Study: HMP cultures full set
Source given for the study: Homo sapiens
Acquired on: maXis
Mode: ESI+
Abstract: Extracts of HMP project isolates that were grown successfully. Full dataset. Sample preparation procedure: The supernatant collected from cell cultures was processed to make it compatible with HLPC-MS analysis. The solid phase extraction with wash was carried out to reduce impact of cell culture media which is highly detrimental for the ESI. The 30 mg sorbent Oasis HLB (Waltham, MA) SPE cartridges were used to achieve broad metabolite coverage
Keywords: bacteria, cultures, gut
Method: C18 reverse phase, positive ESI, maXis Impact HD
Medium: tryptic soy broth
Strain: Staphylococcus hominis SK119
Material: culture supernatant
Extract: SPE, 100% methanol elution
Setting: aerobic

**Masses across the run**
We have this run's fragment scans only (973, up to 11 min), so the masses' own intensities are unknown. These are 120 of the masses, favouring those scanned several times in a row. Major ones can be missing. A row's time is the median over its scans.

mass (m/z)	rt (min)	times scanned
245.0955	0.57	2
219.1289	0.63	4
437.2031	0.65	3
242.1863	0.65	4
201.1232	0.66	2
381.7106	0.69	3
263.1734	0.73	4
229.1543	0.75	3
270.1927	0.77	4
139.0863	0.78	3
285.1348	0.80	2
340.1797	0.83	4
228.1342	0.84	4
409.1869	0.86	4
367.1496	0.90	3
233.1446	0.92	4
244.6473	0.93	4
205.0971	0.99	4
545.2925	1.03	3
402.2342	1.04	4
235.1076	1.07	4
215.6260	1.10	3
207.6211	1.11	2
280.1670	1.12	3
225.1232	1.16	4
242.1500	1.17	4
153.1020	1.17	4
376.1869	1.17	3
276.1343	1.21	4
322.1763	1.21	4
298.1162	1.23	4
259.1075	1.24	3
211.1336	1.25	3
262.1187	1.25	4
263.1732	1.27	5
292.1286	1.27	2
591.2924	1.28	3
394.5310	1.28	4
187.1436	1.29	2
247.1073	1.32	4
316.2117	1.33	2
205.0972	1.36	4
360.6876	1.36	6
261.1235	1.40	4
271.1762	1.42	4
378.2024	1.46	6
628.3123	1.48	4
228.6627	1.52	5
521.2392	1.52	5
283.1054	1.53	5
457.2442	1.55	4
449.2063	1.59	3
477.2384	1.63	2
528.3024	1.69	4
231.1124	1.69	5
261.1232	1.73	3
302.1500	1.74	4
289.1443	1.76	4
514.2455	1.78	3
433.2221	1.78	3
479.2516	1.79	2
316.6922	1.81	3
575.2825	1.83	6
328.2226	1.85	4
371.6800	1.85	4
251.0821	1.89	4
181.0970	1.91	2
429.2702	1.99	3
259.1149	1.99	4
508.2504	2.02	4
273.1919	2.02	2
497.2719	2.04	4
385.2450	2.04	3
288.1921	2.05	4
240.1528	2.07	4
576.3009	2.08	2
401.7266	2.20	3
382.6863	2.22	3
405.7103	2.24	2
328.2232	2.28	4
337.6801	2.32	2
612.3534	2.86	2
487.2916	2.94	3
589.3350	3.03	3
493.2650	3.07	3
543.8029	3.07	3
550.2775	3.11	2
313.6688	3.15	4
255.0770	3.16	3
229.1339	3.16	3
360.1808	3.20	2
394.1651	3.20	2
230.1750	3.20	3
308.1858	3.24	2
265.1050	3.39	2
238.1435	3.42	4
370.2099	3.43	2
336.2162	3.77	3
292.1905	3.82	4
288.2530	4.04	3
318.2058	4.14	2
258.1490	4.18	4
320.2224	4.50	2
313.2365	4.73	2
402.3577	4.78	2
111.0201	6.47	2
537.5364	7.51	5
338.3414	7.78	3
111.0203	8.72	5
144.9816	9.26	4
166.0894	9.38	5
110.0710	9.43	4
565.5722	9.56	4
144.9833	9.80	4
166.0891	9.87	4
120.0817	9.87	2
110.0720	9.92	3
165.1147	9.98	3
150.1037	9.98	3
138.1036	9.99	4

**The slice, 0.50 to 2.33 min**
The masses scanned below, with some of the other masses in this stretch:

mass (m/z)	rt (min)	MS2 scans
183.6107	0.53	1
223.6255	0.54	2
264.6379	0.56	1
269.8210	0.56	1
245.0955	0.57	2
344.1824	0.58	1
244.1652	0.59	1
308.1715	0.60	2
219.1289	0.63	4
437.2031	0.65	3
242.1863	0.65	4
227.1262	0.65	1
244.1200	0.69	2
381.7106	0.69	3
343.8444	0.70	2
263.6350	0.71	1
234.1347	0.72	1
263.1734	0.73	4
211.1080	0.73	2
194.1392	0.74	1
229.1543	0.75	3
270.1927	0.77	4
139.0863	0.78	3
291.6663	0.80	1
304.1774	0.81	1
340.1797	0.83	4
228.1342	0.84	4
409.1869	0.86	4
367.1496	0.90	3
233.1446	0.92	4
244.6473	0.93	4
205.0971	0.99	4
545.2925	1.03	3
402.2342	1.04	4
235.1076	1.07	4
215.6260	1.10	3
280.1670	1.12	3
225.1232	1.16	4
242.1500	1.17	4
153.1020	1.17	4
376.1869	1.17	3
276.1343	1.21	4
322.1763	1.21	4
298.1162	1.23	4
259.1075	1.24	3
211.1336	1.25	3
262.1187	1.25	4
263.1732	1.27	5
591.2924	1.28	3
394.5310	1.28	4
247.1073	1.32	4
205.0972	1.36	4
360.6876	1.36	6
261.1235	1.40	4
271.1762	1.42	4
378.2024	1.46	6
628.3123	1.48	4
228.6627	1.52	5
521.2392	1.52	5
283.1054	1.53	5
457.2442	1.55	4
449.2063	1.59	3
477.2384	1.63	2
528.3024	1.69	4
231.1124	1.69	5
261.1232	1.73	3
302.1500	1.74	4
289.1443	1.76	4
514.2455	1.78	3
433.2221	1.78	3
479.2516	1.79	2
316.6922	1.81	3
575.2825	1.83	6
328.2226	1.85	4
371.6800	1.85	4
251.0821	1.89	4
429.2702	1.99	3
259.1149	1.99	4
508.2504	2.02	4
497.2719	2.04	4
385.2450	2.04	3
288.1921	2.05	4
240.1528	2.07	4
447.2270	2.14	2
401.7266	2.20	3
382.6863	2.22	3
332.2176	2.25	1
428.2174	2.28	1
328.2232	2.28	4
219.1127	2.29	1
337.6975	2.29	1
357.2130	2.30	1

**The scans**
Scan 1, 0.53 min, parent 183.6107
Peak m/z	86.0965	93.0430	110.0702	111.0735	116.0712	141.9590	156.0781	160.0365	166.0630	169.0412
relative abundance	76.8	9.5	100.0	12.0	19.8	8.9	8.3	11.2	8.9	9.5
No confident match or formula.

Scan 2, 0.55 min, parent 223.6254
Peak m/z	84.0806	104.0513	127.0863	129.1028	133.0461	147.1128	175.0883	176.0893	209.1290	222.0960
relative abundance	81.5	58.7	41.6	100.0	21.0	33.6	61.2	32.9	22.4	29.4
Unassigned.

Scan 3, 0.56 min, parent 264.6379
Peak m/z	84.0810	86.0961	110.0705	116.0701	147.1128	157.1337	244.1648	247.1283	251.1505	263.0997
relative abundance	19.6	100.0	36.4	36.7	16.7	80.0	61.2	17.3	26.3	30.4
Unassigned.

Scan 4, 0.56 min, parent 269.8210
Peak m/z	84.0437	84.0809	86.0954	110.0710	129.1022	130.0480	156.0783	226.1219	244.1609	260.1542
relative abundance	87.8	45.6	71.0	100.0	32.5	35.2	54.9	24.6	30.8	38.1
Not annotated.

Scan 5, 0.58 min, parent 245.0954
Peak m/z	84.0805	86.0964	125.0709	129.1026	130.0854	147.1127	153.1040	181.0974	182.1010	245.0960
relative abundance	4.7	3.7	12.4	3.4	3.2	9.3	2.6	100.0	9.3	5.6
Tentatively Cyclo(L-Pro-OMet), C[S+]([O-])CCC1NC(=O)C2CCCN2C1=O or a related isomer (C10H16N2O3S, [M+H]+). Likely class: Carboxylic acids and derivatives.
Annotated peaks:
  84.0805: C5H10N+
  125.0709: C6H9N2O+
  147.1127: C6H15N2O2+ loss of C4H2OS
  181.0974: C9H13N2O2+ loss of CH4OS
  245.0960: precursor

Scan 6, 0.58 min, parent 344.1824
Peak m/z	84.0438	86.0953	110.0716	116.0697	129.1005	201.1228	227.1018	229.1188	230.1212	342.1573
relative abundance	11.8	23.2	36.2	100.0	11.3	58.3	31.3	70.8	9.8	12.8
Tentatively Val-Glu-Pro, CC(C)C(N)C(=O)NC(CCC(=O)O)C(=O)N1CCCC1C(=O)O or a related isomer (C15H25N3O6, [M+H]+). Likely class: Carboxylic acids and derivatives.
Annotated peaks:
  84.0438: C4H6NO+
  86.0953: C5H12N+
  110.0716: C5H8N3+
  116.0697: C5H10NO2+
  129.1005: C6H13N2O+
  201.1228: C9H17N2O3+
  227.1018: C10H15N2O4+
  229.1188: C10H17N2O4+

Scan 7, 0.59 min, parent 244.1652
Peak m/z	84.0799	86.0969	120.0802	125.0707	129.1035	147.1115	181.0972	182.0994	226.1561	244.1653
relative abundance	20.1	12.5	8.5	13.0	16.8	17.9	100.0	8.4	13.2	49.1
Tentative composition C11H22N3O3+.
Annotated peaks:
  84.0799: C5H10N+
  86.0969: C5H12N+
  125.0707: C6H9N2O+
  147.1115: C6H15N2O2+ loss of C5H7NO
  181.0972: C9H13N2O2+
  244.1653: precursor

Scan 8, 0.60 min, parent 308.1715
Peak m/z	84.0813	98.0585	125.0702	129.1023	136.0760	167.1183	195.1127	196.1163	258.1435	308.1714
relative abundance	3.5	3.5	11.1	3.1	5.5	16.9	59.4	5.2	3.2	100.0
C14H22N5O3+; most likely C14H21N5O3 as [M+H]+. No structure assigned.
Annotated peaks:
  84.0813: C5H10N+
  125.0702: C6H9N2O+
  129.1023: C6H13N2O+
  136.0760: C8H10NO+
  167.1183: C9H15N2O+
  195.1127: C10H15N2O2+
  308.1714: precursor

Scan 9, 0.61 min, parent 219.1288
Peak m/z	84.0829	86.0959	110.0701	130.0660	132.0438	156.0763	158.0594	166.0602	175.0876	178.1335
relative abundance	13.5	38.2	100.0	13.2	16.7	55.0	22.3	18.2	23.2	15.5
The ion at 110.0701 would be the monomer if this is a proton-bound dimer. Small ions: 86.0959 C5H12N+.

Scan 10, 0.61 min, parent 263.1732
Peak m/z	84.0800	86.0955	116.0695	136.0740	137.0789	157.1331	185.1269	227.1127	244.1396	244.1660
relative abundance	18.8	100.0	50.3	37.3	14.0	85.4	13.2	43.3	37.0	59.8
Mass differences fit C6H6 to 185.1269. Small ions: 116.0695 C5H10NO2+, 86.0955 C5H12N+, 84.0800 C5H10N+.

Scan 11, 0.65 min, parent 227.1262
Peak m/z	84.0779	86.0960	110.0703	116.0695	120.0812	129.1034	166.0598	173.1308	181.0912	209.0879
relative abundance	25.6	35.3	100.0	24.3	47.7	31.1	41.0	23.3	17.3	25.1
Small ions: 86.0960 C5H12N+.

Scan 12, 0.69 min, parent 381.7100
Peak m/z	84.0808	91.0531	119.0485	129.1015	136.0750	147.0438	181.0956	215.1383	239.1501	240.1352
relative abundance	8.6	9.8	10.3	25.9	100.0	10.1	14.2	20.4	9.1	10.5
Small ions: 84.0808 C5H10N+.

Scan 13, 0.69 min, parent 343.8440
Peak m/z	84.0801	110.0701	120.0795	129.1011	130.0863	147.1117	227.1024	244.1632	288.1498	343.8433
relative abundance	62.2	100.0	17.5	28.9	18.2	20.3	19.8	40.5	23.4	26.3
Small ions: 130.0863 C6H12NO2+, 84.0801 C5H10N+.

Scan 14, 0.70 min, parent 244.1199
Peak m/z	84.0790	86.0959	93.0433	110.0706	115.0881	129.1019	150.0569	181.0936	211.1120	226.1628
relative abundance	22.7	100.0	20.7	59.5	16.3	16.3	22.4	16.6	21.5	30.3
Small ions: 86.0959 C5H12N+.

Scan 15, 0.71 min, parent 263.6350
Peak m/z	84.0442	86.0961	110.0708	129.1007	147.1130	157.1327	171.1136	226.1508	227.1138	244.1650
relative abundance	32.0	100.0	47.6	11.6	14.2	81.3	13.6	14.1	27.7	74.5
Unknown.

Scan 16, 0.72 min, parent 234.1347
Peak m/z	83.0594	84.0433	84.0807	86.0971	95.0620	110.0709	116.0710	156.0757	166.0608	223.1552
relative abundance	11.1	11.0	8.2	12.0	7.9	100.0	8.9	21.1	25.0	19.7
Small ions: 116.0710 C5H10NO2+, 86.0971 C5H12N+, 84.0807 C5H10N+. Formula candidates: C10H20NO5+, score 0.19.

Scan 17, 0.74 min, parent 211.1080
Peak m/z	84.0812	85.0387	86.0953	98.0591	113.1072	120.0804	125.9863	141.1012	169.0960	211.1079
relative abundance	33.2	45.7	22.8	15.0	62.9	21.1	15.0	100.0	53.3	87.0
Composition C10H15N2O3+; not identified further. Likely class: Carboxylic acids and derivatives. Possibly formed in the source.
Annotated peaks:
  84.0812: C5H10N+
  85.0387: C3H5N2O+
  86.0953: C5H12N+
  98.0591: C5H8NO+
  113.1072: C6H13N2+ loss of C4H2O3
  141.1012: C7H13N2O+ loss of C3H2O2
  169.0960: C8H13N2O2+ loss of C2H2O
  211.1079: precursor

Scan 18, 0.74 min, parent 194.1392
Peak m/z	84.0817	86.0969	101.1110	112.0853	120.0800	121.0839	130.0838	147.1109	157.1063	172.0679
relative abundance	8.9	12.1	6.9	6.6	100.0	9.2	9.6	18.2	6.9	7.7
Small ions: 86.0969 C5H12N+. Formula candidates: C8H20NO4+, score 0.28.

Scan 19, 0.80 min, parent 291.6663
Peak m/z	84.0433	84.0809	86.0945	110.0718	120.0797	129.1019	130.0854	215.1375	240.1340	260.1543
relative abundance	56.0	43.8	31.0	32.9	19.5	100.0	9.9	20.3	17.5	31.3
Small ions: 84.0809 C5H10N+.

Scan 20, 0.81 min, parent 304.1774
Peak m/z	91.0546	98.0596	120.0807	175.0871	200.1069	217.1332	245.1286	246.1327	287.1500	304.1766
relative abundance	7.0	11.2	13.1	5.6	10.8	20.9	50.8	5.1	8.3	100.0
Likely N=C(N)NCCCC1NC(=O)C(Cc2ccccc2)NC1=O or a close isomer (C15H21N5O2, [M+H]+). Likely class: Carboxylic acids and derivatives.
Annotated peaks:
  91.0546: C7H7+
  98.0596: C5H8NO+
  175.0871: C10H11N2O+
  200.1069: C13H14NO+
  217.1332: C13H17N2O+ loss of C2H5N3O
  245.1286: C14H17N2O2+ loss of CH5N3
  287.1500: C15H19N4O2+ loss of NH3
  304.1766: precursor

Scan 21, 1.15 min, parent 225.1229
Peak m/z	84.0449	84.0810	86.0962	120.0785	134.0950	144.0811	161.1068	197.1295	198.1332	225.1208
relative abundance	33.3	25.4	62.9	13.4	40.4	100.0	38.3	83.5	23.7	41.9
Composition C11H17N2O3+; not identified further.
Structure candidates for C11H18N2O4 [M+H-H2O]+, most likely first:
  0.17 Pyroglutamylleucine, CC(C)CC(NC(=O)C1CCC(=O)N1)C(=O)O
  0.06 CC(C)CC1NC(=O)C(CCC(=O)O)NC1=O
  0.04 3-(5-butan-2-yl-3,6-dioxopiperazin-2-yl)propanoic acid, CCC(C)C1NC(=O)C(CCC(=O)O)NC1=O
  0.73 other
Annotated peaks:
  84.0449: C4H6NO+
  84.0810: C5H10N+
  86.0962: C5H12N+
  134.0950: C9H12N+ loss of C2H5NO3
  144.0811: C10H10N+
  161.1068: C10H13N2+ loss of CH2O2 + H2O
  225.1208: precursor

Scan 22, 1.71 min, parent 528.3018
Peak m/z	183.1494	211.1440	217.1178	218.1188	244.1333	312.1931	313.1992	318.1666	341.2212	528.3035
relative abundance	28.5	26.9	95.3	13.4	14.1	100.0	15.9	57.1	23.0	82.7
C24H42N5O8+; most likely C24H41N5O8 as [M+H]+. No structure assigned. Likely class: Polypeptides.
Structure candidates for C24H41N5O8 [M+H]+, most likely first:
  0.08 CCC(C)C(NC(=O)C1CCCN1)C(=O)NC(C(=O)N1CCCC1C(=O)NC(C(=O)O)C(C)O)C(C)O (in silico)
  0.05 CC(C)CC(NC(=O)C1CCCN1)C(=O)NC(C(=O)N1CCCC1C(=O)NC(C(=O)O)C(C)O)C(C)O (in silico)
  0.87 other
Annotated peaks:
  183.1494: C10H19N2O+
  211.1440: C11H19N2O2+
  217.1178: C9H17N2O4+
  244.1333: C15H18NO2+
  312.1931: C17H28O5+•
  341.2212: C21H29N2O2+
  528.3035: precursor

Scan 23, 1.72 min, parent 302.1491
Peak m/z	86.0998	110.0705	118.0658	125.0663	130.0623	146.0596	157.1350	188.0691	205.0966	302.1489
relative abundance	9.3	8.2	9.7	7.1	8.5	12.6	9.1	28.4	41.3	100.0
C16H20N3O3+; most likely C16H19N3O3 as [M+H]+. No structure assigned. Likely class: Carboxylic acids and derivatives.
Structure candidates for C16H19N3O3 [M+H]+, most likely first:
  0.41 prolyltryptophan, O=C(O)C(Cc1c[nH]c2ccccc12)NC(=O)C1CCCN1
  0.59 other
Annotated peaks:
  110.0705: C5H8N3+
  118.0658: C8H8N+
  146.0596: C9H8NO+
  188.0691: C11H10NO2+
  205.0966: C11H13N2O2+ loss of C5H7NO
  302.1489: precursor

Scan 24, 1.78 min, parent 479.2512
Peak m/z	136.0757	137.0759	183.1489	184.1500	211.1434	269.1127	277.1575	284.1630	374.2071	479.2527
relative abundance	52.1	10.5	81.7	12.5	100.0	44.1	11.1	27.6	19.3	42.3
C23H35N4O7+; most likely C23H34N4O7 as [M+H]+. No structure assigned. Likely class: Polypeptides.
Structure candidates for C23H34N4O7 [M+H]+, most likely first:
  0.06 CCC(C)C(NC(=O)C1CCCN1)C(=O)NC(Cc1ccc(O)cc1)C(=O)NC(CO)C(=O)O (in silico)
  0.04 CC(C)CC(NC(=O)C1CCCN1)C(=O)NC(Cc1ccc(O)cc1)C(=O)NC(CO)C(=O)O (in silico)
  0.90 other
Annotated peaks:
  136.0757: C8H10NO+
  183.1489: C10H19N2O+
  211.1434: C11H19N2O2+
  269.1127: C12H17N2O5+
  277.1575: C20H21O+
  284.1630: C18H22NO2+
  374.2071: C20H28N3O4+
  479.2527: precursor

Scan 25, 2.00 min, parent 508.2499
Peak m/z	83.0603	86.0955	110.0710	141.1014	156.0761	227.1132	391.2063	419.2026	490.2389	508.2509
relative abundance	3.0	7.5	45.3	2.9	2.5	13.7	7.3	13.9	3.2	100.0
C22H34N7O7+; most likely C22H33N7O7 as [M+H]+. No structure assigned. Likely class: Polypeptides.
Structure candidates for C22H33N7O7 [M+H]+, most likely first:
  0.21 CCC(C)C(NC(=O)CNC(=O)C1CCC(=O)N1)C(=O)NC(Cc1cnc[nH]1)C(=O)NC(C)C(=O)O (in silico)
  0.79 other
Annotated peaks:
  83.0603: C4H7N2+
  86.0955: C5H12N+
  110.0710: C5H8N3+
  141.1014: C7H13N2O+
  156.0761: C6H10N3O2+
  391.2063: C18H27N6O4+
  419.2026: C19H27N6O5+ loss of C3H7NO2
  490.2389: C22H32N7O6+ loss of H2O
  508.2509: precursor

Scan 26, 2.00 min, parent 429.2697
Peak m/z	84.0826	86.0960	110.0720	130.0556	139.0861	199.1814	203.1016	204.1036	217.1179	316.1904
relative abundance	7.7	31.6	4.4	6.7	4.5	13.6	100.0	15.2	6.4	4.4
C20H37N4O6+; most likely C20H36N4O6 as [M+H]+. No structure assigned. Likely class: Polypeptides.
Annotated peaks:
  86.0960: C5H12N+
  139.0861: C7H11N2O+
  203.1016: C8H15N2O4+
  217.1179: C9H17N2O4+
  316.1904: C19H26NO3+

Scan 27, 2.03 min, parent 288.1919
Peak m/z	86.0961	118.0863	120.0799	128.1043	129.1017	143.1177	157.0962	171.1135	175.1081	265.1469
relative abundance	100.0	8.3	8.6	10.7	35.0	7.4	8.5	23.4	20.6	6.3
C13H26N3O4+; most likely C13H25N3O4 as [M+H]+. No structure assigned. Likely class: Polypeptides.
Structure candidates for C13H25N3O4 [M+H]+, most likely first:
  0.28 Leu-Gly-Val, CC(C)CC(N)C(=O)NCC(=O)NC(C(=O)O)C(C)C
  0.17 Ile-Gly-Val, CCC(C)C(N)C(=O)NCC(=O)NC(C(=O)O)C(C)C
  0.55 other
Annotated peaks:
  86.0961: C5H12N+
  118.0863: C5H12NO2+
  129.1017: C6H13N2O+
  143.1177: C7H15N2O+
  157.0962: C7H13N2O2+
  175.1081: C7H15N2O3+

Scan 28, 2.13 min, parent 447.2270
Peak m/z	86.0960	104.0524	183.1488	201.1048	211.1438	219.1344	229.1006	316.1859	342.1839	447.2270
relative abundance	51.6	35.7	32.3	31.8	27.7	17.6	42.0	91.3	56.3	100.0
C19H35N4O6S+; most likely C19H34N4O6S as [M+H]+. No structure assigned.
Structure candidates for C19H34N4O6S [M+H]+, most likely first:
  0.08 CSCCC(N)C(=O)N1CCCC1C(=O)NC(CC(C)C)C(=O)NC(CO)C(=O)O (in silico)
  0.07 CCC(C)C(NC(=O)C1CCCN1C(=O)C(N)CCSC)C(=O)NC(CO)C(=O)O (in silico)
  0.85 other
Annotated peaks:
  86.0960: C5H12N+
  104.0524: C4H10NS+
  183.1488: C10H19N2O+
  201.1048: C9H17N2OS+
  211.1438: C11H19N2O2+
  219.1344: C9H19N2O4+
  316.1859: C14H26N3O5+
  342.1839: C16H28N3O3S+
  447.2270: precursor

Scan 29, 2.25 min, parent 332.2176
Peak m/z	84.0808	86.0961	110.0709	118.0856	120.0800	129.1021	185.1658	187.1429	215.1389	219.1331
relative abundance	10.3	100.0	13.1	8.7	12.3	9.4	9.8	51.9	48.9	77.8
C15H30N3O5+; most likely C15H29N3O5 as [M+H]+. No structure assigned.
Annotated peaks:
  84.0808: C5H10N+
  86.0961: C5H12N+
  110.0709: C5H8N3+
  118.0856: C5H12NO2+
  129.1021: C6H13N2O+
  187.1429: C9H19N2O2+
  215.1389: C10H19N2O3+
  219.1331: C9H19N2O4+

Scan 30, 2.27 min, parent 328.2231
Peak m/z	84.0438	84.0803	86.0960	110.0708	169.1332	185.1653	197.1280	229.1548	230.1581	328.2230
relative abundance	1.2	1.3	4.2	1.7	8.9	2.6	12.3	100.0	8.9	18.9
C16H30N3O4+; most likely C16H29N3O4 as [M+H]+. No structure assigned. Likely class: Carboxylic acids and derivatives.
Structure candidates for C16H29N3O4 [M+H]+, most likely first:
  0.50 Diprotin B, CC(C)CC(NC(=O)C1CCCN1C(=O)C(N)C(C)C)C(=O)O
  0.31 CCC(C)C(NC(=O)C1CCCN1C(=O)C(N)C(C)C)C(=O)O
  0.19 other
Annotated peaks:
  86.0960: C5H12N+
  169.1332: C9H17N2O+
  197.1280: C10H17N2O2+
  229.1548: C11H21N2O3+ loss of C5H9NO
  328.2230: precursor

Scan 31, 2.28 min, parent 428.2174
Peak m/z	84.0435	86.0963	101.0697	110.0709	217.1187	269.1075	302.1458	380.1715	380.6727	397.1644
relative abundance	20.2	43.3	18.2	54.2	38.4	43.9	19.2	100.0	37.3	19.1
Small ions: 101.0697 C4H9N2O+, 86.0963 C5H12N+.

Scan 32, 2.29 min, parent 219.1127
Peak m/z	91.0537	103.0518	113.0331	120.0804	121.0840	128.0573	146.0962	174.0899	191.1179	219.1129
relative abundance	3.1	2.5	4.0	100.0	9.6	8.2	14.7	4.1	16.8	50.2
C12H15N2O2+; most likely C12H14N2O2 as [M+H]+. No structure assigned. Likely class: Carboxylic acids and derivatives.
Structure candidates for C12H14N2O2 [M+H]+, most likely first:
  0.45 Cyclo(L-Phe-Ala), CC1NC(=O)C(Cc2ccccc2)NC1=O
  0.55 other
Annotated peaks:
  113.0331: C4H5N2O2+
  146.0962: C10H12N+ loss of C2H3NO2
  174.0899: C11H12NO+ loss of CH3NO
  191.1179: C11H15N2O+ loss of CO
  219.1129: precursor

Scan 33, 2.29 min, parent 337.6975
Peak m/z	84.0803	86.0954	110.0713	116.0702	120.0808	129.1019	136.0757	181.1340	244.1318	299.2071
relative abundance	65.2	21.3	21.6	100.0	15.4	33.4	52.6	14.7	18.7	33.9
Small ions: 136.0757 C8H10NO+, 116.0702 C5H10NO2+, 86.0954 C5H12N+, 84.0803 C5H10N+.

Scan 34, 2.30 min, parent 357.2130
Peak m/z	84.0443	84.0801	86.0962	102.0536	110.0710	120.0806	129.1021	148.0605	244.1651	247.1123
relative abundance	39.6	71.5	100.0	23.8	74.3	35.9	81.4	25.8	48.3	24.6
C16H29N4O5+; most likely C16H28N4O5 as [M+H]+. No structure assigned.
Annotated peaks:
  84.0443: C4H6NO+
  84.0801: C5H10N+
  86.0962: C5H12N+
  102.0536: C4H8NO2+
  110.0710: C5H8N3+
  129.1021: C6H13N2O+
  148.0605: C5H10NO4+
  244.1651: C11H22N3O3+

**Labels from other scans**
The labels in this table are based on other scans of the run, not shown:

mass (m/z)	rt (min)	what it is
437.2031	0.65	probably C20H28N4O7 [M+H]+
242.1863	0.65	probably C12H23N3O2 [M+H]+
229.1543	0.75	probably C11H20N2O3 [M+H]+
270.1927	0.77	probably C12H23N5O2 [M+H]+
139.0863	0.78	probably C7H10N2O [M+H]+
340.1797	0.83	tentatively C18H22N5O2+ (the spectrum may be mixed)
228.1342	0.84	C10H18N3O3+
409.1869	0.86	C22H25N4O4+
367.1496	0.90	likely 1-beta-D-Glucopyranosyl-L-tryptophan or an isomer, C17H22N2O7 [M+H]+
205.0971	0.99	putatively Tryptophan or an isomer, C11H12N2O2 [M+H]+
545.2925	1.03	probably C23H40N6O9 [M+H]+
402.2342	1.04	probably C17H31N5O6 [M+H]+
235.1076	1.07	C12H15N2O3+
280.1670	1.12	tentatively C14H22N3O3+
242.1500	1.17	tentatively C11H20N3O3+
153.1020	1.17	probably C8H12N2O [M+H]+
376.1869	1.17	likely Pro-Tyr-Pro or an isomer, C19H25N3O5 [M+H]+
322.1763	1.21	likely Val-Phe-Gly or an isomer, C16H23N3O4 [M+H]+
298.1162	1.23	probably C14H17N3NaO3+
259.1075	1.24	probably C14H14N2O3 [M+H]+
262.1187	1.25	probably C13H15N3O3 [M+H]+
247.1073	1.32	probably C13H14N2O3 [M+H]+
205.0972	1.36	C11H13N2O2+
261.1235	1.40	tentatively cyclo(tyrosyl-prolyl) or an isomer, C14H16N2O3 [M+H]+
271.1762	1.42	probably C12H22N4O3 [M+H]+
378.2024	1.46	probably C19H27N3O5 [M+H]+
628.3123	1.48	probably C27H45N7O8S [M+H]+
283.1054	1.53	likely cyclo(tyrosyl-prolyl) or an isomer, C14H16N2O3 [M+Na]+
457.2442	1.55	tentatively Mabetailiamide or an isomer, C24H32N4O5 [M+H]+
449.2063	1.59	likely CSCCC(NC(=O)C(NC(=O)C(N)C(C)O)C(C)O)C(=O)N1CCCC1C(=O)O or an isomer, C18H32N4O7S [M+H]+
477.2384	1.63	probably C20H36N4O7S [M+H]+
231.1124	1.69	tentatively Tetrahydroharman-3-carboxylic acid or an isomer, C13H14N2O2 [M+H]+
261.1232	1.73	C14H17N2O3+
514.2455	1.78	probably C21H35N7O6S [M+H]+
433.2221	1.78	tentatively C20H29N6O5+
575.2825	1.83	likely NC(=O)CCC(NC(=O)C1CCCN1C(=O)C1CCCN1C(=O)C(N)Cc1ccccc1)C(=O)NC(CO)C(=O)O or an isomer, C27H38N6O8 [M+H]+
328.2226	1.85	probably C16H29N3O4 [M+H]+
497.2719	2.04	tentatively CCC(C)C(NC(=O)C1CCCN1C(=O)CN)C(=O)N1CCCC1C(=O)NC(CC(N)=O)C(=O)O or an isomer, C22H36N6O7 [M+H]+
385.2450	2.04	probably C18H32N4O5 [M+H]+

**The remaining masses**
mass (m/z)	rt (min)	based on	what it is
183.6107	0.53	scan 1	unknown
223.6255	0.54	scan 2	unknown
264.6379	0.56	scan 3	unknown
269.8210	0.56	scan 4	unknown
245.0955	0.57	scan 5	tentatively Cyclo(L-Pro-OMet) or an isomer, C10H16N2O3S [M+H]+
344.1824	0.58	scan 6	tentatively Val-Glu-Pro or an isomer, C15H25N3O6 [M+H]+
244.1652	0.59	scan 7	tentatively C11H22N3O3+
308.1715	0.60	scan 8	probably C14H21N5O3 [M+H]+
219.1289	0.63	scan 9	unknown
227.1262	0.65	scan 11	unknown
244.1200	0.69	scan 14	unknown
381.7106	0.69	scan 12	unknown
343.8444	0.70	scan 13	unknown
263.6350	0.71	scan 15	unknown
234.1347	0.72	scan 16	unknown
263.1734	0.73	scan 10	unknown
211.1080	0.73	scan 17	C10H15N2O3+
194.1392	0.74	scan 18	unknown
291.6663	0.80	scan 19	unknown
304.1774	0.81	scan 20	likely N=C(N)NCCCC1NC(=O)C(Cc2ccccc2)NC1=O or an isomer, C15H21N5O2 [M+H]+
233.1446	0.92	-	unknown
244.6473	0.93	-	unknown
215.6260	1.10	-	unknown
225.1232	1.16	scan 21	C11H17N2O3+
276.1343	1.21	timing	probably [M+NH4]+ of the molecule that gives 259.1075 (C14H14N2O3)
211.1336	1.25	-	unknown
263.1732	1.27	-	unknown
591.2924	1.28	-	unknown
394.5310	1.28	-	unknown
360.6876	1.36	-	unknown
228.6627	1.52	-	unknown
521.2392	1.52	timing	probably [2M+H]+ of the molecule that gives 283.1054 (likely cyclo(tyrosyl-prolyl) or an isomer)
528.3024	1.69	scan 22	probably C24H41N5O8 [M+H]+
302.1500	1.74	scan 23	probably C16H19N3O3 [M+H]+
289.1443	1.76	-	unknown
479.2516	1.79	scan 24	probably C23H34N4O7 [M+H]+
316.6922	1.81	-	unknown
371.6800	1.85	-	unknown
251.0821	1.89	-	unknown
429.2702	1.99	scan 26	probably C20H36N4O6 [M+H]+
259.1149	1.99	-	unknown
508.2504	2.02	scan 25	probably C22H33N7O7 [M+H]+
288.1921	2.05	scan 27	probably C13H25N3O4 [M+H]+
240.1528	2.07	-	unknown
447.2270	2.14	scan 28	probably C19H34N4O6S [M+H]+
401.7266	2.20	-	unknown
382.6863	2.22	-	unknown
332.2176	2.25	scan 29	probably C15H29N3O5 [M+H]+
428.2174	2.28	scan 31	unknown
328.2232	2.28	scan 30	probably C16H29N3O4 [M+H]+
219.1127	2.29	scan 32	probably C12H14N2O2 [M+H]+
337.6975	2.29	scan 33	unknown
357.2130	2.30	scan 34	probably C16H28N4O5 [M+H]+

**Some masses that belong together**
- At 1.24 min, 2 masses probably come from one molecule, C14H14N2O3: 259.1075 [M+H]+ and 276.1343 [M+NH4]+.
- At 1.53 min, 2 masses probably come from one molecule, likely cyclo(tyrosyl-prolyl) or an isomer (C14H16N2O3): 283.1054 [M+Na]+ and 521.2392 [2M+H]+.